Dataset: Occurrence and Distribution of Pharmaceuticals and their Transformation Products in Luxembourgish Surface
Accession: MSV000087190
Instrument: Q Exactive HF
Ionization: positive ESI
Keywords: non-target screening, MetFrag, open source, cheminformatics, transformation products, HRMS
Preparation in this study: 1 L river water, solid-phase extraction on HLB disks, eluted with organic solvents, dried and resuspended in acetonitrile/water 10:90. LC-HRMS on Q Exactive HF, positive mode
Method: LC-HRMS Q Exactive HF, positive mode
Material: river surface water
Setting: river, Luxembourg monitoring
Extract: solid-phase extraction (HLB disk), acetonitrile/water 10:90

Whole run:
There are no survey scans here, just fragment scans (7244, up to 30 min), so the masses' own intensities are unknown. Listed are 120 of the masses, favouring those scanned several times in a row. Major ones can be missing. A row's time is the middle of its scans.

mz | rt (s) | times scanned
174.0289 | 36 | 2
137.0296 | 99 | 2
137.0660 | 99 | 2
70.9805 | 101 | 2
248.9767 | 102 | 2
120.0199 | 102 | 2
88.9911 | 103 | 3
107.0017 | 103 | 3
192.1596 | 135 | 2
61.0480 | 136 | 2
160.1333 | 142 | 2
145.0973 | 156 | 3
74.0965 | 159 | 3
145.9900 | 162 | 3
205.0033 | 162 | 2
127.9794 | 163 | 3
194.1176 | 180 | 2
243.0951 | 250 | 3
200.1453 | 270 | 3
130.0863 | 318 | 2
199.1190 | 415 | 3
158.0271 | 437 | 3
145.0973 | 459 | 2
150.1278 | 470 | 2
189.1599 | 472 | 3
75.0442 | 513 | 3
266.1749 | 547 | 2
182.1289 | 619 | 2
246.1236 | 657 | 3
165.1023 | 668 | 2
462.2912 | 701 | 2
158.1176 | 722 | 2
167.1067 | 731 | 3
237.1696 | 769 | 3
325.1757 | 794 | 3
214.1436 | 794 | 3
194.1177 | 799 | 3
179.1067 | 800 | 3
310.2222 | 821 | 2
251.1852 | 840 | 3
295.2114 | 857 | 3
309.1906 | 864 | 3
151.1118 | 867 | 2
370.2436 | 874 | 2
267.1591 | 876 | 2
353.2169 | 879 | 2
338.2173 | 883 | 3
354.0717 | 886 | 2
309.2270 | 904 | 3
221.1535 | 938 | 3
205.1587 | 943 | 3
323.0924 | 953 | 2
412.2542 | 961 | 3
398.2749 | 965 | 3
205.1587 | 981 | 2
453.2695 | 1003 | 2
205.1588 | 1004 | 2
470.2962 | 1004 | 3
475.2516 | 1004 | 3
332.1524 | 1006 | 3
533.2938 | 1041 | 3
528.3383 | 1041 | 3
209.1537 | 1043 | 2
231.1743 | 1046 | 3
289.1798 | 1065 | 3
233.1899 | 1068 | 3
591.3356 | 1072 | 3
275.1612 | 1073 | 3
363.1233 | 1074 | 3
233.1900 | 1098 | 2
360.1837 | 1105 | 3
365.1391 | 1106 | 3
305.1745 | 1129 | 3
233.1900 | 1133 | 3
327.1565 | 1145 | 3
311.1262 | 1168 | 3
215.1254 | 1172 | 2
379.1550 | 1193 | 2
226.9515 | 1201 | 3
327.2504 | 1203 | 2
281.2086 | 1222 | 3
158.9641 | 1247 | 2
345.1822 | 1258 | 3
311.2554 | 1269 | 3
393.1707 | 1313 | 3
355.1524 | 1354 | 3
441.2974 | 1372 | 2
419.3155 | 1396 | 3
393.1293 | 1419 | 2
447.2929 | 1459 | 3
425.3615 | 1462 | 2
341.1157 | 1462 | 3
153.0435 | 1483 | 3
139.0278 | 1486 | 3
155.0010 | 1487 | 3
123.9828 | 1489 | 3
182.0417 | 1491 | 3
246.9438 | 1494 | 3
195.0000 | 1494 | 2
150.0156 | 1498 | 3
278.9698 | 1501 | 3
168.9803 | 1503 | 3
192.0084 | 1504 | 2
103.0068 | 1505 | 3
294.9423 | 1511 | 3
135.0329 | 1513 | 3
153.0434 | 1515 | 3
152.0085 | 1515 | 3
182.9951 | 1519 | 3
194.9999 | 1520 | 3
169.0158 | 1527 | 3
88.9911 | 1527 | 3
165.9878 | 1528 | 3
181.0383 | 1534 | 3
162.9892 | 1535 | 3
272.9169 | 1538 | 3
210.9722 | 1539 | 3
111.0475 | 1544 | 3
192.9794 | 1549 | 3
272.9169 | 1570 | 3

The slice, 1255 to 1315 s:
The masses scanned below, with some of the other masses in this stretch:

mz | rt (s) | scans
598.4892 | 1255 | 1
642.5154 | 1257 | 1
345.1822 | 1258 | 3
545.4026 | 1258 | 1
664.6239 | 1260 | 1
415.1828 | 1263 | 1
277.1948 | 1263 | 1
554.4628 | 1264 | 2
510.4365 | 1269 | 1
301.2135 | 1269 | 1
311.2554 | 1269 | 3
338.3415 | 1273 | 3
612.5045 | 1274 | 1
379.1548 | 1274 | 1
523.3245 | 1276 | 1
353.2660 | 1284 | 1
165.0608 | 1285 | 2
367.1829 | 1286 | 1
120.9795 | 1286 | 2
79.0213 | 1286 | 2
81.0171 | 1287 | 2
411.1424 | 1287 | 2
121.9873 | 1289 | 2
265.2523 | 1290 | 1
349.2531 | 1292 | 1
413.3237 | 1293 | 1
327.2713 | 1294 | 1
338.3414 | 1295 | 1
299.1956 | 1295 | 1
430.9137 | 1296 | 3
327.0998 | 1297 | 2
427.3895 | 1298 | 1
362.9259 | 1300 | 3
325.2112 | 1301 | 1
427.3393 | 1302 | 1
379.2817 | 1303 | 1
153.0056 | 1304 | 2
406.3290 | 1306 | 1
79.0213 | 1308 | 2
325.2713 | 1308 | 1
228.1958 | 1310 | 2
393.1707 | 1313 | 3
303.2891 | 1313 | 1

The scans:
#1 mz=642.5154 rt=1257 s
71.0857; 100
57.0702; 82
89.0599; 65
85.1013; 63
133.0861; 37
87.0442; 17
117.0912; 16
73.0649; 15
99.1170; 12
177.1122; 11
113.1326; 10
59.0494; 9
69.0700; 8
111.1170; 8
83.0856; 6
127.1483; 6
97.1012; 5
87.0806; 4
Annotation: Ion C33H72NO10+, likely [M+NH4]+ of C33H68O10; structure open. Confidence 0.96.
Assigned peaks: 57.0702 C4H9+; 59.0494 C3H7O+; 69.0700 C5H9+; 71.0857 C5H11+; 73.0649 C4H9O+; 83.0856 C6H11+; 85.1013 C6H13+; 87.0442 C4H7O2+; 87.0806 C5H11O+; 89.0599 C4H9O2+; 97.1012 C7H13+; 99.1170 C7H15+; 111.1170 C8H15+; 113.1326 C8H17+; 117.0912 C6H13O2+; 127.1483 C9H19+; 133.0861 C6H13O3+; 177.1122 C8H17O4+

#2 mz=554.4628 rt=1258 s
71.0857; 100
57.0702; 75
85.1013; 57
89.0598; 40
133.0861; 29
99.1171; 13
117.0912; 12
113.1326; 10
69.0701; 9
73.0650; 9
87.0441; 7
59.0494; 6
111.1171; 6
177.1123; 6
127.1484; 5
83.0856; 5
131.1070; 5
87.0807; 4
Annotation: Ion C29H64NO8+, likely [M+NH4]+ of C29H60O8; structure open. Confidence 0.99. Likely class: Organooxygen compounds.
Assigned peaks: 57.0702 C4H9+; 59.0494 C3H7O+; 69.0701 C5H9+; 71.0857 C5H11+; 73.0650 C4H9O+; 83.0856 C6H11+; 85.1013 C6H13+; 87.0441 C4H7O2+; 87.0807 C5H11O+; 99.1171 C7H15+; 111.1171 C8H15+; 113.1326 C8H17+; 117.0912 C6H13O2+; 127.1484 C9H19+; 131.1070 C7H15O2+
Candidates for C29H60O8 [M+NH4]+, with the chance of each: CCCCCCCCCCCCOCC(C)OCC(C)OCC(C)OCCOCCOCCOCCO, p=0.24; CCCCCCCCCCCCCOCC(C)OCC(C)OCCOCCOCCOCCOCCO, p=0.08; CCCCCCCCCCCCCCOCC(C)OCCOCCOCCOCCOCCOCCO, p=0.06; CCCCCCCCCCCCCCCOCCOCCOCCOCCOCCOCCOCCO, p=0.06; CCCCCCCCCCCOCC(C)OCC(C)OCC(C)OCC(C)OCCOCCOCCO (in silico), p=0.04; not listed, p=0.52

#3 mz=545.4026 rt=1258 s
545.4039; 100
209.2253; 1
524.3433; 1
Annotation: The ion is C28H58NaO8+. Another ion of the same compound would help confirm this.

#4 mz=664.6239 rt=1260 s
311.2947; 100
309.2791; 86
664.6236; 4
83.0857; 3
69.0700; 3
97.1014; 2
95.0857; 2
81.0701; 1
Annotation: The ion is C42H82NO4+. Confidence 0.98.
Assigned peaks: 309.2791 C20H37O2+; 311.2947 C20H39O2+; 664.6236 precursor

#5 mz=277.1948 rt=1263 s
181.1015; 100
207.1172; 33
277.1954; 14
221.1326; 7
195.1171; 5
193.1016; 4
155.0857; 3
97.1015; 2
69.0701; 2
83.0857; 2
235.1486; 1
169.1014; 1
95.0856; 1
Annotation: Precursor ion composition C21H25+; no structure assigned.
Assigned peaks: 181.1015 C14H13+ (C7H12 lost); 193.1016 C15H13+ (C6H12 lost); 195.1171 C15H15+ (C6H10 lost); 207.1172 C16H15+ (C5H10 lost); 221.1326 C17H17+ (C4H8 lost); 277.1954 precursor

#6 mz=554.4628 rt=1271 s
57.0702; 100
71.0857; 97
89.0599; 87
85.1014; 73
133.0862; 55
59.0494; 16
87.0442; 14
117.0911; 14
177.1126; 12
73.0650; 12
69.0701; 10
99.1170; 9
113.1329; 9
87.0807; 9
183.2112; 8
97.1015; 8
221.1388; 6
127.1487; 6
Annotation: [M+NH4]+ of C29H60O8; a weak lead is CCCCCCCCCCCCCCCOCCOCCOCCOCCOCCOCCOCCO or something close to it. Confidence 0.62.
Assigned peaks: 57.0702 C4H9+; 59.0494 C3H7O+; 69.0701 C5H9+; 71.0857 C5H11+; 73.0650 C4H9O+; 85.1014 C6H13+; 87.0442 C4H7O2+; 87.0807 C5H11O+; 97.1015 C7H13+; 99.1170 C7H15+; 113.1329 C8H17+; 117.0911 C6H13O2+; 127.1487 C9H19+; 183.2112 C13H27+

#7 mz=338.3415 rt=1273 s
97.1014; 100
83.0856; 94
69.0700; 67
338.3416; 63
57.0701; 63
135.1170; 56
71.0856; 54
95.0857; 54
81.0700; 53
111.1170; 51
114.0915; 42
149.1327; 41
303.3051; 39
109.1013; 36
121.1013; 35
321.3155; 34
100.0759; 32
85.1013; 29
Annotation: Ion C22H44NO+, likely [M+H]+ of C22H43NO; structure open. Confidence 0.95.
Assigned peaks: 57.0701 C4H9+; 69.0700 C5H9+; 71.0856 C5H11+; 81.0700 C6H9+; 83.0856 C6H11+; 85.1013 C6H13+; 95.0857 C7H11+; 97.1014 C7H13+; 100.0759 C5H10NO+; 109.1013 C8H13+; 111.1170 C8H15+; 114.0915 C6H12NO+; 121.1013 C9H13+; 135.1170 C10H15+; 149.1327 C11H17+; 303.3051 C22H39+ (H2O + NH3 lost); 321.3155 C22H41O+ (NH3 lost); 338.3416 precursor

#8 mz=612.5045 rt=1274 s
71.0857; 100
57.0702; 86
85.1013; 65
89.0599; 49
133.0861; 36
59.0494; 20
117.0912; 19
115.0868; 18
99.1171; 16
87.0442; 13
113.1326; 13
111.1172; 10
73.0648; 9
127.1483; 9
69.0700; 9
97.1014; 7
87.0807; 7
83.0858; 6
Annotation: [M+NH4]+ of C32H66O9; a weak lead is CCCCCCCCCCCCOCC(C)OCC(C)OCC(C)OCC(C)OCCOCCOCCOCCO or something close to it. Confidence 0.56.
Assigned peaks: 57.0702 C4H9+; 59.0494 C3H7O+; 69.0700 C5H9+; 71.0857 C5H11+; 73.0648 C4H9O+; 83.0858 C6H11+; 85.1013 C6H13+; 87.0442 C4H7O2+; 87.0807 C5H11O+; 97.1014 C7H13+; 99.1171 C7H15+; 111.1172 C8H15+; 113.1326 C8H17+; 117.0912 C6H13O2+; 127.1483 C9H19+

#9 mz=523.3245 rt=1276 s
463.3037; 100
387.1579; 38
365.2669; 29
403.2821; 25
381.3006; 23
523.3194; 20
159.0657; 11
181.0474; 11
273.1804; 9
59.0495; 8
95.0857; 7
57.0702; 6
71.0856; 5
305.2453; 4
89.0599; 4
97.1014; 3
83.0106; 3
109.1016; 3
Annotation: Ion C27H48NaO8+, likely [M+Na]+ of C27H48O8; structure open. Confidence 1.00.
Assigned peaks: 57.0702 C4H9+; 59.0495 C3H7O+; 71.0856 C5H11+; 95.0857 C7H11+; 159.0657 C7H11O4+; 181.0474 C7H10NaO4+; 365.2669 C20H38NaO4+ (C7H10O4 lost); 381.3006 C23H41O4+ (C4H7NaO4 lost); 403.2821 C23H40NaO4+ (C4H8O4 lost); 463.3037 C25H44NaO6+ (C2H4O2 lost); 523.3194 precursor
Candidates for C27H48O8 [M+Na]+, with the chance of each: 2,3-diacetyloxypropyl 12-acetyloxyoctadecanoate, CCCCCCC(CCCCCCCCCCC(=O)OCC(COC(C)=O)OC(C)=O)OC(C)=O, p=0.16; 2,3-diacetyloxypropyl 3-acetyloxyoctadecanoate, CCCCCCCCCCCCCCCC(CC(=O)OCC(COC(C)=O)OC(C)=O)OC(C)=O, p=0.06; CCCCCCCC(CCCCCCCCCC(=O)OCC(COC(C)=O)OC(C)=O)OC(C)=O, p=0.05; 1,3-diacetyloxypropan-2-yl 12-acetyloxyoctadecanoate, CCCCCCC(CCCCCCCCCCC(=O)OC(COC(C)=O)COC(C)=O)OC(C)=O, p=0.05; CCCCCCCCCCCCCCCC(CC(=O)OC(COC(C)=O)COC(C)=O)OC(C)=O (in silico), p=0.03; not listed, p=0.65

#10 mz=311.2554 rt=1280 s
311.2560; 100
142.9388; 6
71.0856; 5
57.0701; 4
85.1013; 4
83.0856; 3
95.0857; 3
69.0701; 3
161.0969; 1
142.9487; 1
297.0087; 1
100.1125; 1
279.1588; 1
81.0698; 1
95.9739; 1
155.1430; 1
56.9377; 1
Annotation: By mass alone: 100.1125 C6H14N+, 95.0857 C7H11+, 85.1013 C6H13+, 83.0856 C6H11+, 81.0698 C6H9+, 71.0856 C5H11+, 69.0701 C5H9+, 57.0701 C4H9+.

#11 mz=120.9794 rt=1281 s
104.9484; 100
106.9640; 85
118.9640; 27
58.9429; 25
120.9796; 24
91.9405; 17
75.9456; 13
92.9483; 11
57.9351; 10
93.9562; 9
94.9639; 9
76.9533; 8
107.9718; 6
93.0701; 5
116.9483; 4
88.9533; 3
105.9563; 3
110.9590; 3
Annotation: Likely inorganic or metal-containing ion. Confidence 0.80.

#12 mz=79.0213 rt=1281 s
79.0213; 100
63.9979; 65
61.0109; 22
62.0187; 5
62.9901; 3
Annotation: C2H6OS, seen as [M+H]+; assigned to Dimethyl sulfoxide, C[S+](C)[O-]. Confidence 0.90.
Assigned peaks: 61.0109 C2H5S+ (H2O lost); 79.0213 precursor
Candidates for C2H6OS [M+H]+, with the chance of each: Dimethyl sulfoxide, C[S+](C)[O-], p=0.90; not listed, p=0.10

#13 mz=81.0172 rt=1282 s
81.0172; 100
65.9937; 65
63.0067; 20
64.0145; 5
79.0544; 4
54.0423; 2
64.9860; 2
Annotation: Mass differences fit H2O to 63.0067.

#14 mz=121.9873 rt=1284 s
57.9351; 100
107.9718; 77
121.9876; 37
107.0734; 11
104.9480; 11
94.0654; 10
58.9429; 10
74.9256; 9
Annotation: Likely inorganic or metal-containing ion. Confidence 0.80.

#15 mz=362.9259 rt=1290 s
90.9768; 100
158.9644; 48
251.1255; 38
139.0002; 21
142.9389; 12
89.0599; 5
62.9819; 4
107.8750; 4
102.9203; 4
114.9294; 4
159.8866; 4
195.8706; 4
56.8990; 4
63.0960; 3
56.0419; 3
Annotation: Likely salt cluster ion. Confidence 0.65.

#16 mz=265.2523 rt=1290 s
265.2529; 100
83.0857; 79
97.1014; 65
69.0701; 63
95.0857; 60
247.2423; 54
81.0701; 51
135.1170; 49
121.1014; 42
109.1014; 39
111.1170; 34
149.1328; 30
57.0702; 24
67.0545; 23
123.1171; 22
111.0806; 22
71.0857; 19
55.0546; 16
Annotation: C18H34O2, seen as [M+H-H2O]+: FA 18:1. The chain is known only by its carbons and double bonds.
Assigned peaks: 55.0546 C4H7+; 57.0702 C4H9+; 67.0545 C5H7+ (C13H26O lost); 69.0701 C5H9+ (C13H24O lost); 71.0857 C5H11+ (C13H22O lost); 81.0701 C6H9+ (C12H24O lost); 83.0857 C6H11+ (C12H22O lost); 95.0857 C7H11+ (C11H22O lost); 97.1014 C7H13+ (C11H20O lost); 109.1014 C8H13+ (C10H20O lost); 111.0806 C7H11O+ (C11H22 lost); 111.1170 C8H15+ (C10H18O lost); 121.1014 C9H13+ (C9H20O lost); 123.1171 C9H15+ (C9H18O lost); 135.1170 C10H15+ (C8H18O lost); 149.1328 C11H17+ (C7H16O lost); 247.2423 C18H31+ (H2O lost); 265.2529 precursor

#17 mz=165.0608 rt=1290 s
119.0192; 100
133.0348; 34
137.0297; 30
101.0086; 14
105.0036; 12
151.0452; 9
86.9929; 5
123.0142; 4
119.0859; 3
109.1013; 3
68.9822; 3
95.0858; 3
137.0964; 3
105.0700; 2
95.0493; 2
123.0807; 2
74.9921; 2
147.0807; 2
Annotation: Probably not a sample metabolite as such: magnesium adduct ion, MgC4H13O5+. Confidence 0.94.

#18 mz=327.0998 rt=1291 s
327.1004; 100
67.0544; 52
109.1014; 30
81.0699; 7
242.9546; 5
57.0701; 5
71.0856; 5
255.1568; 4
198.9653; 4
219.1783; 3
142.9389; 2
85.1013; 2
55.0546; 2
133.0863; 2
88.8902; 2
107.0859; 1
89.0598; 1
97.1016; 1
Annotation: By mass alone: 109.1014 C8H13+, 81.0699 C6H9+, 71.0856 C5H11+, 67.0544 C5H7+, 57.0701 C4H9+. Formula candidates: C16H20ClO5+ 0.14.

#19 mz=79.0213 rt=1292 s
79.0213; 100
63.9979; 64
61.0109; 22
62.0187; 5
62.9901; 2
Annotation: C2H6OS, seen as [M+H]+; assigned to Dimethyl sulfoxide, C[S+](C)[O-]. Confidence 0.90.
Assigned peaks: 61.0109 C2H5S+ (H2O lost); 79.0213 precursor
Candidates for C2H6OS [M+H]+, with the chance of each: Dimethyl sulfoxide, C[S+](C)[O-], p=0.90; not listed, p=0.10

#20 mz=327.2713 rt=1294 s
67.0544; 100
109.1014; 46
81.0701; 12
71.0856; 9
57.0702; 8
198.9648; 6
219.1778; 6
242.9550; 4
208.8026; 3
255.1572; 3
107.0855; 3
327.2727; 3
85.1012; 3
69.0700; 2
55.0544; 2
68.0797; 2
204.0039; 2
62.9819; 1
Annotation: By mass alone: 109.1014 C8H13+, 81.0701 C6H9+, 71.0856 C5H11+, 67.0544 C5H7+, 57.0702 C4H9+. Formula candidates: C20H39OS+ 0.41.

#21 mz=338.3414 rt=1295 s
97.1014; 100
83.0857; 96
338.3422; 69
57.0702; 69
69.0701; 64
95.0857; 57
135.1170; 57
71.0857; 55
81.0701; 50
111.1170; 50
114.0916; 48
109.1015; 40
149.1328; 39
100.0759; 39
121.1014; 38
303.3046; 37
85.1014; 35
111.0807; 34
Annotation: Lipid FA 22:1 amide (C22H43NO, [M+H]+), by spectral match. Double-bond position and branching are not determined.
Assigned peaks: 57.0702 C4H9+; 69.0701 C5H9+; 71.0857 C5H11+; 81.0701 C6H9+; 83.0857 C6H11+; 85.1014 C6H13+; 95.0857 C7H11+; 97.1014 C7H13+; 100.0759 C5H10NO+; 109.1015 C8H13+; 111.0807 C7H11O+; 111.1170 C8H15+; 114.0916 C6H12NO+; 121.1014 C9H13+; 135.1170 C10H15+; 149.1328 C11H17+; 303.3046 C22H39+ (H2O + NH3 lost); 338.3422 precursor

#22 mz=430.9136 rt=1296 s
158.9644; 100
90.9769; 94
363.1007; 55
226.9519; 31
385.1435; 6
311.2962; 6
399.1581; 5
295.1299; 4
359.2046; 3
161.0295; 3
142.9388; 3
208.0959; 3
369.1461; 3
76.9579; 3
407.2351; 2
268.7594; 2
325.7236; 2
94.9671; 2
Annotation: Likely salt cluster ion. Confidence 0.84.

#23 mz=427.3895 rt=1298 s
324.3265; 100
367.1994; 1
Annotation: Ion C25H51N2O3+, likely [M+H]+ of C25H50N2O3; structure open. Confidence 0.86.
Assigned peaks: 324.3265 C21H42NO+ (C4H9NO2 lost)
Candidates for C25H50N2O3 [M+H]+, with the chance of each: carboxymethyl-dimethyl-[3-(octadecanoylamino)propyl]azanium, CCCCCCCCCCCCCCCCCC(=O)NCCC[N+](C)(C)CC(=O)[O-], p=0.43; CC(C)CCCCCCCCCCCCCCC(=O)NCCC[N+](C)(C)CC(=O)[O-], p=0.07; CC(C)CCCCCCCCCCCCCCC(=O)NCCC[N+]1([O-])CCOCC1, p=0.03; not listed, p=0.47

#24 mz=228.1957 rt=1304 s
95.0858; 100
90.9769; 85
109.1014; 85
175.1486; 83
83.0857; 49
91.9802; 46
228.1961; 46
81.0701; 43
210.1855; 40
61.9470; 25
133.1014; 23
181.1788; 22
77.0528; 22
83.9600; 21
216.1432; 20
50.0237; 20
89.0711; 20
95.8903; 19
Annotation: Ion C13H26NO2+, likely [M+H]+ of C13H25NO2; structure open. Confidence 0.79.
Assigned peaks: 81.0701 C6H9+ (C7H17NO2 lost); 83.0857 C6H11+ (C7H15NO2 lost); 95.0858 C7H11+ (C6H15NO2 lost); 109.1014 C8H13+ (C5H13NO2 lost); 133.1014 C10H13+; 175.1486 C13H19+ (2 H2O + NH3 lost); 210.1855 C13H24NO+ (H2O lost); 228.1961 precursor
Candidates for C13H25NO2 [M+H]+, with the chance of each: 1-(heptan-2-ylamino)cyclopentane-1-carboxylic acid, CCCCCC(C)NC1(C(=O)O)CCCC1, p=0.16; not listed, p=0.84

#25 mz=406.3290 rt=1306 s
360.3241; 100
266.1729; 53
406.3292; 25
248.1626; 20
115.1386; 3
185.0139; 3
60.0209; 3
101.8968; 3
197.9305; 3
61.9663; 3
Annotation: Ion formula probably C23H45NNaO3+. Confidence 0.51.
Assigned peaks: 248.1626 C13H23NNaO2+ (C10H22O lost); 266.1729 C13H25NNaO3+ (C10H20 lost); 360.3241 C22H43NNaO+ (CH2O2 lost); 406.3292 precursor

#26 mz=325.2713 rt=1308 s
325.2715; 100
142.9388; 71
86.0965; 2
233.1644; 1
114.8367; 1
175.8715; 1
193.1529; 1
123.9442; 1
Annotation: Ion formula probably C18H38NaO3+. Another ion of the same compound would help confirm this.

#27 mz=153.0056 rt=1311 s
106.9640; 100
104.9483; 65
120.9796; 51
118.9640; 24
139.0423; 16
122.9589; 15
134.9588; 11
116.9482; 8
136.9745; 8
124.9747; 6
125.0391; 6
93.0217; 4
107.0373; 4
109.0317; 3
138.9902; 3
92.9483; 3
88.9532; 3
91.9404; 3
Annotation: Likely inorganic or metal-containing ion. Confidence 0.80.

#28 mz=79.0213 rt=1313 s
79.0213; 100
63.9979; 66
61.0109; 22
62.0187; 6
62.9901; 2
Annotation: C2H6OS, seen as [M+H]+; assigned to Dimethyl sulfoxide, C[S+](C)[O-]. Confidence 0.90.
Assigned peaks: 61.0109 C2H5S+ (H2O lost); 79.0213 precursor
Candidates for C2H6OS [M+H]+, with the chance of each: Dimethyl sulfoxide, C[S+](C)[O-], p=0.90; not listed, p=0.10

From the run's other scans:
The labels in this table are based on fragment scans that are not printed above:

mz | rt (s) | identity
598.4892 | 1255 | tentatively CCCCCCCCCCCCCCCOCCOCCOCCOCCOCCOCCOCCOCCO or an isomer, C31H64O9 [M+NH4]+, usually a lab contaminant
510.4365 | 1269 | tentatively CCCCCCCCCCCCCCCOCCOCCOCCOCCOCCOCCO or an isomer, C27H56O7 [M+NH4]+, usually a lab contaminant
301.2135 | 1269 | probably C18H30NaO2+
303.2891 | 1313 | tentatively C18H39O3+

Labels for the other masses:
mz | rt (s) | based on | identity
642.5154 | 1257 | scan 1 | probably C33H68O10 [M+NH4]+
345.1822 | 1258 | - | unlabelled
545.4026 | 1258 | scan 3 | probably C28H58NaO8+
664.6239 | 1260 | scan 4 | C42H82NO4+
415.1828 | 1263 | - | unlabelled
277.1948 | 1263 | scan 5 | C21H25+
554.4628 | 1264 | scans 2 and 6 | tentatively CCCCCCCCCCCCCCCOCCOCCOCCOCCOCCOCCOCCO or an isomer, C29H60O8 [M+NH4]+, usually a lab contaminant
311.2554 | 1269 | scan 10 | unlabelled
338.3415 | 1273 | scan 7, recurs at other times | probably C22H43NO [M+H]+ (perhaps background, or a peak's tail)
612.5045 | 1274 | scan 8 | tentatively CCCCCCCCCCCCOCC(C)OCC(C)OCC(C)OCC(C)OCCOCCOCCOCCO or an isomer, C32H66O9 [M+NH4]+, usually a lab contaminant
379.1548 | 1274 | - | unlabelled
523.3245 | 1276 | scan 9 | probably C27H48O8 [M+Na]+
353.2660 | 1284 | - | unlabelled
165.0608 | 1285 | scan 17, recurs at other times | probably a magnesium adduct ion (perhaps background, or a peak's tail)
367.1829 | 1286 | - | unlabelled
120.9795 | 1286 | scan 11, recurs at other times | probably an inorganic or metal-containing ion (perhaps background, or a peak's tail)
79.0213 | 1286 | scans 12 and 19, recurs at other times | Dimethyl sulfoxide, C2H6OS [M+H]+, usually a lab contaminant (perhaps background, or a peak's tail)
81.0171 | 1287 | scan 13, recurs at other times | unlabelled (perhaps background, or a peak's tail)
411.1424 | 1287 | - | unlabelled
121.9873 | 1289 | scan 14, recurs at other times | probably an inorganic or metal-containing ion (perhaps background, or a peak's tail)
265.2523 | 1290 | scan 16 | putatively FA 18:1, C18H34O2 [M+H-H2O]+
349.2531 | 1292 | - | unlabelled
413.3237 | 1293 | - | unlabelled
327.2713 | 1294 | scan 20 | unlabelled
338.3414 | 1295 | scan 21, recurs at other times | putatively FA 22:1 amide, C22H43NO [M+H]+, usually a lab contaminant (perhaps background, or a peak's tail)
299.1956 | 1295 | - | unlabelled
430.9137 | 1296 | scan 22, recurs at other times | probably a salt cluster ion (perhaps background, or a peak's tail)
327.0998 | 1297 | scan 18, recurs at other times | unlabelled (perhaps background, or a peak's tail)
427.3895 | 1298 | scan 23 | probably C25H50N2O3 [M+H]+
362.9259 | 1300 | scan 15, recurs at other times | probably a salt cluster ion (perhaps background, or a peak's tail)
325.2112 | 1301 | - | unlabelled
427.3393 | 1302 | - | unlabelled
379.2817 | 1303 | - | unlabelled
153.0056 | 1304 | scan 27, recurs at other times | probably an inorganic or metal-containing ion (perhaps background, or a peak's tail)
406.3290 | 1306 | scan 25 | tentatively C23H45NNaO3+
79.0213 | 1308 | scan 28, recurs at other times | Dimethyl sulfoxide, C2H6OS [M+H]+, usually a lab contaminant (perhaps background, or a peak's tail)
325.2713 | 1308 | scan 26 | tentatively C18H38NaO3+
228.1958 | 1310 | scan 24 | probably C13H25NO2 [M+H]+
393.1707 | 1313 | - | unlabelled